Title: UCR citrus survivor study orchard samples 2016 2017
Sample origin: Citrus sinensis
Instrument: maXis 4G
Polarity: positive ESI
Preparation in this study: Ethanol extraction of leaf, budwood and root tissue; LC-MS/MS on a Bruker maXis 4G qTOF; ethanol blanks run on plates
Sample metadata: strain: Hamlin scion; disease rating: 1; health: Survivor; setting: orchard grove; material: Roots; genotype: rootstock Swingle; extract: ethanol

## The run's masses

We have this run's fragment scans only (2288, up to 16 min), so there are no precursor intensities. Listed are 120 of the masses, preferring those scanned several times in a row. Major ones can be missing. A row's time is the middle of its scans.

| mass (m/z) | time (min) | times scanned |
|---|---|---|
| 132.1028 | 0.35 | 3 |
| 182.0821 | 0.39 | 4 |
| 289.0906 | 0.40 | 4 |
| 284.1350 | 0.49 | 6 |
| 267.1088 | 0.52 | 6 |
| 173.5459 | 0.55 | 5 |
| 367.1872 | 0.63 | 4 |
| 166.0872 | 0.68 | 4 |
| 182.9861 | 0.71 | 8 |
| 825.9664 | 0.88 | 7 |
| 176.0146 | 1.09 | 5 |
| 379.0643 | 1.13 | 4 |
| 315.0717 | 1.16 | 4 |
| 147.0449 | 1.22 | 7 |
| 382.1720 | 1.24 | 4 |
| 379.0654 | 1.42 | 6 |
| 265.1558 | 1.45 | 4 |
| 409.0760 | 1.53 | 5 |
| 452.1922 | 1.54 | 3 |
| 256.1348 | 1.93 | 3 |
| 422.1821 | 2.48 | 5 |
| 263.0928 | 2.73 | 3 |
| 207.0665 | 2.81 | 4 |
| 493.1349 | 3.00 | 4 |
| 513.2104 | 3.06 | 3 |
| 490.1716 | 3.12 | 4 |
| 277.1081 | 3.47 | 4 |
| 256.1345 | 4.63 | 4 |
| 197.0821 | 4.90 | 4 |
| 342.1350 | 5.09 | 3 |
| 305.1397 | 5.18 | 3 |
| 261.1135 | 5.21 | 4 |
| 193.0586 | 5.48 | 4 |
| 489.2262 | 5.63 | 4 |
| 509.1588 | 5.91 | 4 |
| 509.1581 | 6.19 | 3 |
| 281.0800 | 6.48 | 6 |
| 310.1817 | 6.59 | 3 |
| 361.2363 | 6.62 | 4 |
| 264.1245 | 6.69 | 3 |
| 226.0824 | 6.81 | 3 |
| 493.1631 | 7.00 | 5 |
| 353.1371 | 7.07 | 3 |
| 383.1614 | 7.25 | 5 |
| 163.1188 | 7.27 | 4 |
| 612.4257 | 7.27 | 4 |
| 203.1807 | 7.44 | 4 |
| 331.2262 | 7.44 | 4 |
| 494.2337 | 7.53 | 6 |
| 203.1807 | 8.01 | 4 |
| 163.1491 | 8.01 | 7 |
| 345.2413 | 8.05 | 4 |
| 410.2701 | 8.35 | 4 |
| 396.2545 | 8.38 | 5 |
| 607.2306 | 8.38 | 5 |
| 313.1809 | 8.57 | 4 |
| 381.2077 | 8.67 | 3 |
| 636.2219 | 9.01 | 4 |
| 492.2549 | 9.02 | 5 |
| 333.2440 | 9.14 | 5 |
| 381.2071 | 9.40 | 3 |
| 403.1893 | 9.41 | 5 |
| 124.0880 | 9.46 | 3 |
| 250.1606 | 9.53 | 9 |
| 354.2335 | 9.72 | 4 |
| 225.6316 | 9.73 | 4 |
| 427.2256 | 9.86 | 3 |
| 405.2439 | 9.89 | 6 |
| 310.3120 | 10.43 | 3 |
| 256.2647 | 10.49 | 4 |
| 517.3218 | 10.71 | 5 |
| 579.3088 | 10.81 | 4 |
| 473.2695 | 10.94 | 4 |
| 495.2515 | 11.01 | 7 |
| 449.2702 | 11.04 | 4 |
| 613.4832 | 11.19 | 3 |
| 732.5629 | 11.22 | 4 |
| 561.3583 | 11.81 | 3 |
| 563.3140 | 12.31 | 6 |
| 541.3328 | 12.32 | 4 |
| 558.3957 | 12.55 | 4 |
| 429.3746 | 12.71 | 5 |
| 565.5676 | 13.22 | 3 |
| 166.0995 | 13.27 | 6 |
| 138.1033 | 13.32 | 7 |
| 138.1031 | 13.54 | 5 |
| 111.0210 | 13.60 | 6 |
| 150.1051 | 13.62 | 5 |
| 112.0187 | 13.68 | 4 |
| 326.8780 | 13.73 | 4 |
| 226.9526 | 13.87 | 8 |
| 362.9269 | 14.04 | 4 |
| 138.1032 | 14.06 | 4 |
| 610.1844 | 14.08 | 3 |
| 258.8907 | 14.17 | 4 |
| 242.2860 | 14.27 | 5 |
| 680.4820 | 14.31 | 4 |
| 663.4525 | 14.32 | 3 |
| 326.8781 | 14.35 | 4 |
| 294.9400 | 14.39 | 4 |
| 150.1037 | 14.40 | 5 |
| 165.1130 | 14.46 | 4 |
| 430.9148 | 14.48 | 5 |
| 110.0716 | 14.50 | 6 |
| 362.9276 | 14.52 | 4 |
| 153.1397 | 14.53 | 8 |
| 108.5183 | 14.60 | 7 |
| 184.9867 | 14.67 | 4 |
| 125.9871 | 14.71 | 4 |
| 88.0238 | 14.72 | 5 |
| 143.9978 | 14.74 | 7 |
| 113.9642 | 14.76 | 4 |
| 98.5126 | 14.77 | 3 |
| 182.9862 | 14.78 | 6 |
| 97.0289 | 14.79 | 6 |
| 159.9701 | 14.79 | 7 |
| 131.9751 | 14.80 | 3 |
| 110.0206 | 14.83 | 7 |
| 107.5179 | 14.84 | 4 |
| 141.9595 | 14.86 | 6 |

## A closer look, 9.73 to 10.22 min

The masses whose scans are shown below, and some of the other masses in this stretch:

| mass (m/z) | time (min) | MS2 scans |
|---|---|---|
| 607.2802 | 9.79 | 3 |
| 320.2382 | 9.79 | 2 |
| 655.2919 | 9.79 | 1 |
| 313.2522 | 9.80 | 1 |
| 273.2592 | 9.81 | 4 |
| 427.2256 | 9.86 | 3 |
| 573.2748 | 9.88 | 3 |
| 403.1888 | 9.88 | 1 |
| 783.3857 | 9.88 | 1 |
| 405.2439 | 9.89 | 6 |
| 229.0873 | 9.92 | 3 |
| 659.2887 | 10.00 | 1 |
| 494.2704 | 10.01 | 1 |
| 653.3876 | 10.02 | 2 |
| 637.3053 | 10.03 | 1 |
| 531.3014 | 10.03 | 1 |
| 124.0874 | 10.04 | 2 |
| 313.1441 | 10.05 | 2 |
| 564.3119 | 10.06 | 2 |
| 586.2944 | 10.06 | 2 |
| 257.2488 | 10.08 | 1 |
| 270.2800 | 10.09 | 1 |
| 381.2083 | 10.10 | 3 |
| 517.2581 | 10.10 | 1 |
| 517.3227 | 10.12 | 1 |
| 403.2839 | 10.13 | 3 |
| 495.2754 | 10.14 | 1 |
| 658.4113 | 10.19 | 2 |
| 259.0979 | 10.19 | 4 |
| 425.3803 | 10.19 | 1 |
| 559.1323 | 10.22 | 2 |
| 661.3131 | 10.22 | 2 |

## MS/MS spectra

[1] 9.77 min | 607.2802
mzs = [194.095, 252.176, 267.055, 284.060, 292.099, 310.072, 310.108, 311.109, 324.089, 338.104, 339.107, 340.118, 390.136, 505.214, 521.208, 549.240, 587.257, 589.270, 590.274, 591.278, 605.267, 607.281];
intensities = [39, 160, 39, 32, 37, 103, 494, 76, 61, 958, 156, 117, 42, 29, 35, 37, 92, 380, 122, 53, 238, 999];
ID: Ion formula probably C37H39N2O6+. Confidence 0.74.
Annotated peaks:
- 194.095 C14H12N+
- 252.176 C18H22N+
- 310.072 C17H12NO5+
- 310.108 C18H16NO4+
- 311.109 C22H15O2+
- 338.104 C19H16NO5+
- 340.118 C19H18NO5+
- 589.270 C37H37N2O5+ (loss of H2O)
- 607.281 precursor

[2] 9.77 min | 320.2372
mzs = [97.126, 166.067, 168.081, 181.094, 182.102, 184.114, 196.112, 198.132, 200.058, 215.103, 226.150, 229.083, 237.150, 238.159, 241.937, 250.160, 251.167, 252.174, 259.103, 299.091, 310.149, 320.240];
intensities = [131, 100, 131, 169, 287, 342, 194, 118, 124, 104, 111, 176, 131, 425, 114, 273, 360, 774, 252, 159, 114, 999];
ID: Ion formula probably C23H30N+.

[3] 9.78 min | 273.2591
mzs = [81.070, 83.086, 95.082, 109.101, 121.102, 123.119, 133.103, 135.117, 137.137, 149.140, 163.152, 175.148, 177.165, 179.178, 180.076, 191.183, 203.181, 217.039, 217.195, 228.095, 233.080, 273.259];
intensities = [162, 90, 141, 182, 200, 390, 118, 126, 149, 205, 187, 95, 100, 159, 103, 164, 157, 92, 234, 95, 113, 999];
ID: Ion formula probably C20H33+.

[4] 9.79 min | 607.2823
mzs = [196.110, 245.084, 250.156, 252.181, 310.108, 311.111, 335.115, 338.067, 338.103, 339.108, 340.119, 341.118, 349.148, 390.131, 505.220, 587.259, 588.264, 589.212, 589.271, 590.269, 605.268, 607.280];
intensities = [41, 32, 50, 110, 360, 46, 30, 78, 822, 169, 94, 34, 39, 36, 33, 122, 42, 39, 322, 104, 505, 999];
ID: Ion formula probably C37H39N2O6+. Confidence 0.74.
Annotated peaks:
- 252.181 C11H26NO5+
- 310.108 C18H16NO4+
- 338.067 C18H12NO6+
- 338.103 C19H16NO5+
- 340.119 C19H18NO5+
- 341.118 C23H17O3+
- 390.131 C23H20NO5+
- 589.271 C37H37N2O5+ (loss of H2O)
- 607.280 precursor

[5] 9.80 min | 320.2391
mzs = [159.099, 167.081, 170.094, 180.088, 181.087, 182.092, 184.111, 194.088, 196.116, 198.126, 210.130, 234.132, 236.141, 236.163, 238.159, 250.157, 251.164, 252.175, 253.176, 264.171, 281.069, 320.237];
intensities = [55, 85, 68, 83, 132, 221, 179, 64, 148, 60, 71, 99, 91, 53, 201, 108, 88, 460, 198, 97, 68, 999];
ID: Ion formula probably C23H30N+. A better scan would help confirm this.

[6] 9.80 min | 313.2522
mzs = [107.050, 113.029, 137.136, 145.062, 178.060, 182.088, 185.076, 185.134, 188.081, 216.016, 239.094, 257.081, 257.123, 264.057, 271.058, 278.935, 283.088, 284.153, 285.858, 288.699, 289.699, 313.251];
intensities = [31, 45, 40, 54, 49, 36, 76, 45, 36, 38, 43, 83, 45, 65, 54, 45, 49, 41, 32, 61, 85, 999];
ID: Ion formula probably C20H34NaO+. This ion alone may not settle the call.

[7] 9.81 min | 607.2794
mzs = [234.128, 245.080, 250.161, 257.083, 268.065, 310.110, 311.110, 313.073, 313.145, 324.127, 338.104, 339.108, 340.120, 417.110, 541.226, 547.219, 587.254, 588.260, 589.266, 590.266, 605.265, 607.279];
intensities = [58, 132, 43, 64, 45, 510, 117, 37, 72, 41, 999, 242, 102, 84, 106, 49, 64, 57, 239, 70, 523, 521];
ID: Ion formula probably C37H39N2O6+. Confidence 0.74.
Annotated peaks:
- 234.128 C17H16N+
- 245.080 C14H13O4+
- 250.161 C18H20N+
- 313.145 C19H21O4+
- 547.219 C34H31N2O5+ (loss of C3H8O)
- 589.266 C37H37N2O5+ (loss of H2O)
- 607.279 precursor

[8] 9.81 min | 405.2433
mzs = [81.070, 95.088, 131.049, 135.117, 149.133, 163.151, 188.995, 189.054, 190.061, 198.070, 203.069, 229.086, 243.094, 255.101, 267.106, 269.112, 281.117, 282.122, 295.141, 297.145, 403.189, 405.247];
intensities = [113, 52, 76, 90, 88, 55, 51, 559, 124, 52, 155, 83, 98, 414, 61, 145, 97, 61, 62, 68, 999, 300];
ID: Small ions: 149.133 C11H17+, 135.117 C10H15+, 81.070 C6H9+.

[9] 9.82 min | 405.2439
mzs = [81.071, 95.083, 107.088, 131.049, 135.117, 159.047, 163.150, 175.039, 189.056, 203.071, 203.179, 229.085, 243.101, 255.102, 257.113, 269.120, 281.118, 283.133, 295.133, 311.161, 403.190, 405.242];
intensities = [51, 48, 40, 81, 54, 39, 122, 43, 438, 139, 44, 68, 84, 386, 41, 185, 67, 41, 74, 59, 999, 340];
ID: Small ions: 135.117 C10H15+, 81.071 C6H9+.

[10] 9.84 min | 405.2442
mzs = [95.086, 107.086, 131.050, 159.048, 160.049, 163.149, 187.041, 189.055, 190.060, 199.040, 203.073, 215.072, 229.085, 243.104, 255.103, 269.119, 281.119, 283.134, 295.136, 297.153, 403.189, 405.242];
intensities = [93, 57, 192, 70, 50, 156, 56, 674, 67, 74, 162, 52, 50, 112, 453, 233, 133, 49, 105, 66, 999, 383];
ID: Small ions: 163.149 C12H19+, 107.086 C8H11+, 95.086 C7H11+.

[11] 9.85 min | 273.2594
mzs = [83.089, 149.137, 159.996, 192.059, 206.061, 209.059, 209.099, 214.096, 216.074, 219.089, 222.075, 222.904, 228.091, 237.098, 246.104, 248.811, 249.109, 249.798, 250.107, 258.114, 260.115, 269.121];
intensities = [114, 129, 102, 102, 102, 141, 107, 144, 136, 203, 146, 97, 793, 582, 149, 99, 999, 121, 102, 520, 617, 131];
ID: Composition C20H33+; not identified further. A better scan would help confirm this. Some main peaks are unassigned, so the spectrum may be mixed.

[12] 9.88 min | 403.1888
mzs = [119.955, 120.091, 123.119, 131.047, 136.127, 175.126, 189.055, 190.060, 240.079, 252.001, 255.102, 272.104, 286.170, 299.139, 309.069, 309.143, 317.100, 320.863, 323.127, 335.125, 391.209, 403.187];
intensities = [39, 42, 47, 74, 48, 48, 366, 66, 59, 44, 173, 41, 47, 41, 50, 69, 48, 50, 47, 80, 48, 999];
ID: [M+Na]+ of C24H28O4; best candidate, uncertain: Clausarin, C=CC(C)(C)c1cc2c(O)c3c(c(C(C)(C)C=C)c2oc1=O)OC(C)(C)C=C3. This ion alone may not settle the call. Confidence 0.60.
Annotated peaks:
- 131.047 C7H8NaO+
- 189.055 C11H9O3+
- 255.102 C16H15O3+
- 299.139 C20H20NaO+
- 309.143 C18H22NaO3+ (loss of C6H6O)
- 335.125 C19H20NaO4+ (loss of C5H8)
- 403.187 precursor

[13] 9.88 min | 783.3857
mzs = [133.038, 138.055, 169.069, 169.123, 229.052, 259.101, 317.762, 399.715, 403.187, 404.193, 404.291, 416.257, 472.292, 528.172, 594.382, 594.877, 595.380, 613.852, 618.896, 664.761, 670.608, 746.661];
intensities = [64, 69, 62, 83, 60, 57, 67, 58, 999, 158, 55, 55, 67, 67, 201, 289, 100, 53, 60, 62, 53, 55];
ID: Appears at about the same time as scan 12, and together they fit one molecule, C24H28O4, as [M+Na]+ there and [2M+Na]+ here. That would make the ion C48H56NaO8+.
Annotated peaks:
- 169.069 C5H13O6+
- 169.123 C10H17O2+

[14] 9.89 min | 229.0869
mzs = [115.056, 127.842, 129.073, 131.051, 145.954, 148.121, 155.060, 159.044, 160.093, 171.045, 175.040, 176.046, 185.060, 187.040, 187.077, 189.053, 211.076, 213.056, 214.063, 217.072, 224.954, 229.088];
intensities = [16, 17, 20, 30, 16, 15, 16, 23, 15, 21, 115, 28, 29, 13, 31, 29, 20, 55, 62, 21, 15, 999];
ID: Composition C14H13O3+; not identified further. A better scan would help confirm this.

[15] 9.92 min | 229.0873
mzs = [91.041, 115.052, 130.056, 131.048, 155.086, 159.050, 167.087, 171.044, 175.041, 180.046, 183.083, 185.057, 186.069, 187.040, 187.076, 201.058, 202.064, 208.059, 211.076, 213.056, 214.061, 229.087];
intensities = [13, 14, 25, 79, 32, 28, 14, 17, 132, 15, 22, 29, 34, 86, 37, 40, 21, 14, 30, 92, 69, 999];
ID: Composition C14H13O3+; not identified further. A better scan would help confirm this.

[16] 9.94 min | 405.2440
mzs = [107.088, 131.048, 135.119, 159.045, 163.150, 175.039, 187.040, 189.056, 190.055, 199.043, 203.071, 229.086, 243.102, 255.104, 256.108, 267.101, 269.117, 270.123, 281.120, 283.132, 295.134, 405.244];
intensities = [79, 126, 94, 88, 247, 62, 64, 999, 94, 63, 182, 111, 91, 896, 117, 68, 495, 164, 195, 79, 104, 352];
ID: Unassigned.

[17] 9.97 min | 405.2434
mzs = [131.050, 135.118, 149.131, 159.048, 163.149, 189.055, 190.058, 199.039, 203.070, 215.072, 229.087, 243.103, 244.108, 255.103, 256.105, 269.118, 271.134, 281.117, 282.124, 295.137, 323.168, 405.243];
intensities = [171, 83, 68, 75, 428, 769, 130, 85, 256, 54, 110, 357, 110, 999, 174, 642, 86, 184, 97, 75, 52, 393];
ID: Small ions: 163.149 C12H19+, 135.118 C10H15+.

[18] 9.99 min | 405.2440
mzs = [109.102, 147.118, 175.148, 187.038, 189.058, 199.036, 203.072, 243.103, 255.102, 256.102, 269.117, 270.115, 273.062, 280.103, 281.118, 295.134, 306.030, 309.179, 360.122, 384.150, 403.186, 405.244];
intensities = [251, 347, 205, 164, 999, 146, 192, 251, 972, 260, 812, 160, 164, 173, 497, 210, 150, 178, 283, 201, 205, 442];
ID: Small ions: 109.102 C8H13+.

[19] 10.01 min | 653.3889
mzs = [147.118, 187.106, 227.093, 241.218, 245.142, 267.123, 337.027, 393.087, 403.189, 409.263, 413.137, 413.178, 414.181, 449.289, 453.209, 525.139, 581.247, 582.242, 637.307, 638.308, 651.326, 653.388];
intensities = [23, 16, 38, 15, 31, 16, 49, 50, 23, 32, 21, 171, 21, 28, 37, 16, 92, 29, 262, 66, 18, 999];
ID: Composition C33H58NaO11+; not identified further. A better scan would help confirm this.

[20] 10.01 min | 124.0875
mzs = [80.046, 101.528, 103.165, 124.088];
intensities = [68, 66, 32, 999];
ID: Ion formula probably C6H10N3+. A better scan would help confirm this.

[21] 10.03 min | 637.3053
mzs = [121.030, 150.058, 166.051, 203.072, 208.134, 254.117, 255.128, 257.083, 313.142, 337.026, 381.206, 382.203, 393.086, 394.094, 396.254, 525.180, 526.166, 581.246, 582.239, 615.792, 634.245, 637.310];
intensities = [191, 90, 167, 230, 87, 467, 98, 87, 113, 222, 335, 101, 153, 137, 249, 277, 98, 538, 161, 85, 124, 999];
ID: Losses from the precursor: C4H8 to 581.246.

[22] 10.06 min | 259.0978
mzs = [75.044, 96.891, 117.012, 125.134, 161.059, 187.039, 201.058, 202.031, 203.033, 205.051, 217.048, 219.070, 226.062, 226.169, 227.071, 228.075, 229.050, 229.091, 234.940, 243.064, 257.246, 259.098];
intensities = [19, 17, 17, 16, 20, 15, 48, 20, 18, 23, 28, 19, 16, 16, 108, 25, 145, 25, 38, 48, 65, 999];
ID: [M+H]+ of C15H14O4; a weak lead is Xanthoxyletin, COc1c2c(cc3oc(=O)ccc13)OC(C)(C)C=C2 or something close to it. Confidence 0.55.
Annotated peaks:
- 75.044 C3H7O2+
- 161.059 C10H9O2+ (loss of C5H6O2)
- 187.039 C11H7O3+ (loss of C4H8O)
- 203.033 C11H7O4+ (loss of C4H8)
- 205.051 C11H9O4+ (loss of C4H6)
- 217.048 C12H9O4+ (loss of C3H6)
- 227.071 C14H11O3+ (loss of CH4O)
- 229.050 C13H9O4+ (loss of C2H6)
- 243.064 C14H11O4+ (loss of CH4)
- 259.098 precursor
Structure candidates for C15H14O4 [M+H]+, most likely first:
- Xanthoxyletin, COc1c2c(cc3oc(=O)ccc13)OC(C)(C)C=C2 0.34
- Luvangetin, COc1c2c(cc3ccc(=O)oc13)C=CC(C)(C)O2 0.07
- Alloxanthoxyletin, COc1cc2oc(=O)ccc2c2c1C=CC(C)(C)O2 0.05
- other 0.54

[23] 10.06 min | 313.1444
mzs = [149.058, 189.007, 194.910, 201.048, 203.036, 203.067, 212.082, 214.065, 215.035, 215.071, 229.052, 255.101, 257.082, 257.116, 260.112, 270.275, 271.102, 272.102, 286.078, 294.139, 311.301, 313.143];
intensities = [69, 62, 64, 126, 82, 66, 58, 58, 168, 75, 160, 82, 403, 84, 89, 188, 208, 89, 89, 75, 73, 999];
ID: Ion C19H21O4+, likely [M+H]+ of C19H20O4; structure open.

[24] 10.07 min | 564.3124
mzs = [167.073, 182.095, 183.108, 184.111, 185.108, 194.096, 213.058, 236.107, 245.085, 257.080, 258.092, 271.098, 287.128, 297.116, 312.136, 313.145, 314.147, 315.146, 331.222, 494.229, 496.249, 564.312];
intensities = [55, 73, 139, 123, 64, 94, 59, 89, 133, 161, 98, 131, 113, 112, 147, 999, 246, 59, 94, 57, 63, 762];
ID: Ion formula probably C37H42NO4+. Confidence 0.53.
Annotated peaks:
- 182.095 C13H12N+
- 184.111 C13H14N+
- 194.096 C14H12N+
- 236.107 C16H14NO+
- 257.080 C15H13O4+
- 258.092 C18H12NO+
- 287.128 C17H19O4+
- 312.136 C22H18NO+
- 494.229 C32H32NO4+ (loss of C5H10)
- 496.249 C32H34NO4+ (loss of C5H8)
- 564.312 precursor

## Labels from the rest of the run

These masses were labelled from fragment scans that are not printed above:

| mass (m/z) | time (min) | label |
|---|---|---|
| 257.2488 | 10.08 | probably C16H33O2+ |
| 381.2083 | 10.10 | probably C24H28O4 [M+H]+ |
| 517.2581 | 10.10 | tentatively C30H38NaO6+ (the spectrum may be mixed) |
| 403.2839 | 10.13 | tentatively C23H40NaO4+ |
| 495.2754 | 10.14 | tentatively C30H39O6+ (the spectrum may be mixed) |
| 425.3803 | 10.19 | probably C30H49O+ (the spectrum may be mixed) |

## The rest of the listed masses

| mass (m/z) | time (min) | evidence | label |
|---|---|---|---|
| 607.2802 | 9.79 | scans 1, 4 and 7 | tentatively C37H39N2O6+ |
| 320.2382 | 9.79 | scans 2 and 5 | tentatively C23H30N+ |
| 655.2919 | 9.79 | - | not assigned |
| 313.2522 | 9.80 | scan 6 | tentatively C20H34NaO+ |
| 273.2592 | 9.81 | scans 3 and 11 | tentatively C20H33+ |
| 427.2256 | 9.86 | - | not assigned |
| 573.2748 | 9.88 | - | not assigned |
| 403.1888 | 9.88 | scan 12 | tentatively Clausarin, C24H28O4 [M+Na]+ |
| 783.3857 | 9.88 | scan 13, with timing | probably [2M+Na]+ of the molecule that gives 403.1888 (tentatively Clausarin) |
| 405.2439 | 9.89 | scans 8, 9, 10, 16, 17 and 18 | not assigned |
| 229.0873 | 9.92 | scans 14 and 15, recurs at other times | probably C14H13O3+ (perhaps background, or a peak's tail) |
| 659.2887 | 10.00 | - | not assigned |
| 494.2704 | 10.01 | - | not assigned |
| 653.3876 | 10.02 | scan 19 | probably C33H58NaO11+ |
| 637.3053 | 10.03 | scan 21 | not assigned |
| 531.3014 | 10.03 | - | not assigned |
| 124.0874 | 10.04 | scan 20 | tentatively C6H10N3+ |
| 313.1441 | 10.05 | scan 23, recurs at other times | probably C19H20O4 [M+H]+ (perhaps background, or a peak's tail) |
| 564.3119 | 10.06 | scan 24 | tentatively C37H42NO4+ |
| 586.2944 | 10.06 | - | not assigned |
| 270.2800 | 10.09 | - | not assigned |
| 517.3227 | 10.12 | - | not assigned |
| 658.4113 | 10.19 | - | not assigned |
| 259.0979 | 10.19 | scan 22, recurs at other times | tentatively Xanthoxyletin or an isomer, C15H14O4 [M+H]+ (perhaps background, or a peak's tail) |
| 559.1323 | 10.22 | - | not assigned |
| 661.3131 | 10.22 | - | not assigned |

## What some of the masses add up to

- At 9.88 min, 2 masses probably come from one molecule, tentatively Clausarin (C24H28O4): 403.1888 [M+Na]+ and 783.3857 [2M+Na]+.